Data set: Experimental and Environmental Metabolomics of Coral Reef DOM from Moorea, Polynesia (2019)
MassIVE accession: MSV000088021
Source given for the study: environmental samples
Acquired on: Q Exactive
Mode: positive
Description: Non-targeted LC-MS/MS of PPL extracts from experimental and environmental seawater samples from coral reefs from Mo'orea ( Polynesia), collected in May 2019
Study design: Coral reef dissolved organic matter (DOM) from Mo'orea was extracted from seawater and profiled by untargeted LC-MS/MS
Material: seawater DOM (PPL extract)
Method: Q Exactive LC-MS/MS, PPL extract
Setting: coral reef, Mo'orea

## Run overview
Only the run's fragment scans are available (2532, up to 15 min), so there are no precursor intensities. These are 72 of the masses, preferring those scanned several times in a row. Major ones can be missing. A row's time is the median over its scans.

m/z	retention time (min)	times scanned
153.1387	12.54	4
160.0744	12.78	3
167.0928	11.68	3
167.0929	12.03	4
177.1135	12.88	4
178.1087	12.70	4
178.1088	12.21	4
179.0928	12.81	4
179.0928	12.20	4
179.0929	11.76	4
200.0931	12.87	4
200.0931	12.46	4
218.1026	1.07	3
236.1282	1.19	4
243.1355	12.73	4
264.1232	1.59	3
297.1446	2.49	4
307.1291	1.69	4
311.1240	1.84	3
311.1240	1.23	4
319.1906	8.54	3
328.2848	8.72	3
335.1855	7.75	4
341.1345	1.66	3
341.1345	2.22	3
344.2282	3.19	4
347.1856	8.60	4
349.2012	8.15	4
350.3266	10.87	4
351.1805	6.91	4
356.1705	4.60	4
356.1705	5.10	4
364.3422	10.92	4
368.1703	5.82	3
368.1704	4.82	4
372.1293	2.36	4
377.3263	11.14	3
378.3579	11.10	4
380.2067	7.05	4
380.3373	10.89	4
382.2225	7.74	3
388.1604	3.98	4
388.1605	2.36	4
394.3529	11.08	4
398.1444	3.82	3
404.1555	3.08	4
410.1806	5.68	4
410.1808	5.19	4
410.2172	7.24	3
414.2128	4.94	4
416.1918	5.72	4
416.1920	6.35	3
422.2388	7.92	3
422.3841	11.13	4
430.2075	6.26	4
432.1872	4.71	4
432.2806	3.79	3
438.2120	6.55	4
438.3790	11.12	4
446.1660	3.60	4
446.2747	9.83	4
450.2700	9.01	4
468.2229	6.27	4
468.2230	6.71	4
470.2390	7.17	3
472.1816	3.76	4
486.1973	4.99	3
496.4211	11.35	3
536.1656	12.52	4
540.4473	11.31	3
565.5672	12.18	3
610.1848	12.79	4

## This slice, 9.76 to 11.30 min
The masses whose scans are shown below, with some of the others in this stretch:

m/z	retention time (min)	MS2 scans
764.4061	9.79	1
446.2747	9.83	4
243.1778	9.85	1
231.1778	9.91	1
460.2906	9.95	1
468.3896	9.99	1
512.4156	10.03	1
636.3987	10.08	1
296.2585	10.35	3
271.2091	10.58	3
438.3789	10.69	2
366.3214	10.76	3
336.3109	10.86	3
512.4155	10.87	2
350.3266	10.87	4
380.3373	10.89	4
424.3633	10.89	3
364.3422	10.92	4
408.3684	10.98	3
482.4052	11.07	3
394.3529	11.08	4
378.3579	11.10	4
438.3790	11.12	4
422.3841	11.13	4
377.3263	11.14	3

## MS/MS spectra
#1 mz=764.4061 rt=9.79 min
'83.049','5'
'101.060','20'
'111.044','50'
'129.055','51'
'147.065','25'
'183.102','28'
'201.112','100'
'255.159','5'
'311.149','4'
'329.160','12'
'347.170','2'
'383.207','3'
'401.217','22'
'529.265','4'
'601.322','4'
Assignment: Likely formula C36H58O16 ([M+NH4]+, ion C36H62NO16+). Confidence 0.83.
Possible structures for C36H58O16 [M+NH4]+ (probability):
O=C(O)CCCCC(=O)OCCCCOC(=O)CCCCC(=O)OCCCCOC(=O)CCCCC(=O)OCCCCOC(=O)CCCCC(=O)O (in silico), p=0.16
other, p=0.84

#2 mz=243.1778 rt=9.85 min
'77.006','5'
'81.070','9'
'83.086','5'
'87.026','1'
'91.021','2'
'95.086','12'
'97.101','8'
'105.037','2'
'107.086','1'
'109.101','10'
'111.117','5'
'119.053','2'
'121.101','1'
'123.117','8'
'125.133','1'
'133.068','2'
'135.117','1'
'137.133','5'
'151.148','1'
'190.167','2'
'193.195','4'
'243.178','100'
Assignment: Likely formula C14H26OS ([M+H]+, ion C14H27OS+). Confidence 0.79.

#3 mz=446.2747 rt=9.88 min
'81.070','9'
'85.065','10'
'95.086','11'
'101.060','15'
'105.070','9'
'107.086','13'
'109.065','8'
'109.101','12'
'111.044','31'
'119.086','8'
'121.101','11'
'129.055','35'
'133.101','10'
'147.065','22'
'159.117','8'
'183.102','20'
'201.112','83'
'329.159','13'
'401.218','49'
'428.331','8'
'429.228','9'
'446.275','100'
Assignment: Precursor loses C2H7N to 401.218. Likely formula C22H36O8 ([M+NH4]+, ion C22H40NO8+). Confidence 0.90.

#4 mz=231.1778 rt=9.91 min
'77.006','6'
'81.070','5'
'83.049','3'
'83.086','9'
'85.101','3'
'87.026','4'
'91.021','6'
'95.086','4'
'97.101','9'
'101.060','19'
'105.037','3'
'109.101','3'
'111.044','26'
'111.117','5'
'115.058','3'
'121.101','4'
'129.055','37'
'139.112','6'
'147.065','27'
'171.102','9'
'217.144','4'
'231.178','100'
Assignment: Ion formula C13H27OS+; adduct and structure open. This scan alone may not settle the call. Some main peaks are unassigned, so the spectrum may be mixed.

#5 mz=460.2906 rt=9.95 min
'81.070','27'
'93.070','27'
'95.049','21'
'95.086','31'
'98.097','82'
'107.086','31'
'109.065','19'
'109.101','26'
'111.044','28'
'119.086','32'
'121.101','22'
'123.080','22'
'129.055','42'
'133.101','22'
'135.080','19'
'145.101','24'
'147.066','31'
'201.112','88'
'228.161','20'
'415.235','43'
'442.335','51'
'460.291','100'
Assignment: Best ion formula, uncertain: C23H42NO8+. This scan alone may not settle the call. Confidence 0.87.

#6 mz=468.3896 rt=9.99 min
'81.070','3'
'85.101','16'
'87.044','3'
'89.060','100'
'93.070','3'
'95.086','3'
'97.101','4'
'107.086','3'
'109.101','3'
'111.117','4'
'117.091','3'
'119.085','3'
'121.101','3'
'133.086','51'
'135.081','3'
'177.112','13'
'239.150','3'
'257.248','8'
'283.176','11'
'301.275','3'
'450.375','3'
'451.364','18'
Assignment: Precursor loses NH3 to 451.364. Likely formula C24H50O7 ([M+NH4]+, ion C24H54NO7+). Confidence 0.80.
Possible structures for C24H50O7 [M+NH4]+ (probability):
Hexaethylene glycol monododecyl ether, CCCCCCCCCCCCOCCOCCOCCOCCOCCOCCO, p=0.38
CCCCCCCCCCC(C)OCCOCCOCCOCCOCCOCCO (in silico), p=0.05
other, p=0.57

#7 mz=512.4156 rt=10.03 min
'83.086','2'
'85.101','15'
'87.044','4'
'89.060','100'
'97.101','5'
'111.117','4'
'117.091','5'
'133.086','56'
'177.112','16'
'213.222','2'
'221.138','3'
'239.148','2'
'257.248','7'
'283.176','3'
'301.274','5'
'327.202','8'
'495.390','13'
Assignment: Precursor loses NH3 to 495.390. Likely Dodecylheptaglycol, CCCCCCCCCCCCOCCOCCOCCOCCOCCOCCOCCO or a close isomer (C26H54O8, [M+NH4]+). Confidence 0.70. Likely class: Organooxygen compounds.

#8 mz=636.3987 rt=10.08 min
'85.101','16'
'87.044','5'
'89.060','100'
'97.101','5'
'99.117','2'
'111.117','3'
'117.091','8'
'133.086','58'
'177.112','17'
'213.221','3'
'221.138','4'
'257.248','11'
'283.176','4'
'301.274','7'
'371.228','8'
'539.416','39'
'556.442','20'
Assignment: Precursor loses SO3 to 556.442. Likely CCCCCCCCCCCCOCCOCCOCCOCCOCCOCCOCCOCCOS(=O)(=O)O or a close isomer (C28H58O12S, [M+NH4]+). Confidence 0.72.

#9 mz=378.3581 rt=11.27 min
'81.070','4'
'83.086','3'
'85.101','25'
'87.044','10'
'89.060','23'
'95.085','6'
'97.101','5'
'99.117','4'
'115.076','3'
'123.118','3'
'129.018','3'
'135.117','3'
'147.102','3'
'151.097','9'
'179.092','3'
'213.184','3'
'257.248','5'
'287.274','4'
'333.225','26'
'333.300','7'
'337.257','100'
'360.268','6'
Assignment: Ion formula C21H48NO4+; adduct and structure open.

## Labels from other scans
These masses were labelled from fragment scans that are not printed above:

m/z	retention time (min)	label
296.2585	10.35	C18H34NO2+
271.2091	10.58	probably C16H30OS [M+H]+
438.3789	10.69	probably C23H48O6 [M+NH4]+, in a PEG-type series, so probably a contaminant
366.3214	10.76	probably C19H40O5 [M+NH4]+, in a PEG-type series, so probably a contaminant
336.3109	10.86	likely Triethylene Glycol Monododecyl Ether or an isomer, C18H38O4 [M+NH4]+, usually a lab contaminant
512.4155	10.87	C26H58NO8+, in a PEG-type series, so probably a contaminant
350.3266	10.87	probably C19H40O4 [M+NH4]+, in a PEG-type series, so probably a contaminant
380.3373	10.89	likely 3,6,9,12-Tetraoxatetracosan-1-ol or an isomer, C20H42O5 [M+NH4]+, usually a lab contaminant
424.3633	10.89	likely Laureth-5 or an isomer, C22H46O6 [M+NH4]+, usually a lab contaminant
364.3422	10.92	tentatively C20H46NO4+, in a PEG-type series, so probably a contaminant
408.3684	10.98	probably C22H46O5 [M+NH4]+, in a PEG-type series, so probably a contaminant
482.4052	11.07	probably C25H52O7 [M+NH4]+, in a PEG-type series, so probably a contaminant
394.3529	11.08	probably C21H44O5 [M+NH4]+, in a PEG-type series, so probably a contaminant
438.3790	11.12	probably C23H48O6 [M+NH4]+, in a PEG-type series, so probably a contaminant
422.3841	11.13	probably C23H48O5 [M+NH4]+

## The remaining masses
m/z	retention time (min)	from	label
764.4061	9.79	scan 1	probably C36H58O16 [M+NH4]+
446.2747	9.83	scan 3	probably C22H36O8 [M+NH4]+
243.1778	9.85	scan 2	probably C14H26OS [M+H]+
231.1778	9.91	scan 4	probably C13H27OS+ (the spectrum may be mixed)
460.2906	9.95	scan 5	tentatively C23H42NO8+
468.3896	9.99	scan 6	probably C24H50O7 [M+NH4]+
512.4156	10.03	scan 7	likely Dodecylheptaglycol or an isomer, C26H54O8 [M+NH4]+, usually a lab contaminant
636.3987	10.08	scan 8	likely CCCCCCCCCCCCOCCOCCOCCOCCOCCOCCOCCOCCOS(=O)(=O)O or an isomer, C28H58O12S [M+NH4]+, usually a lab contaminant
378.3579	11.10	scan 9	probably C21H48NO4+
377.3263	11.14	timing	probably [M+H]+ of the molecule that gives 394.3529 (C21H44O5), in a PEG-type series, so probably a contaminant

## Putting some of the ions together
- At 11.08 min, 2 masses probably come from one molecule, C21H44O5, in a PEG-type series, so probably a contaminant: 394.3529 [M+NH4]+ and 377.3263 [M+H]+.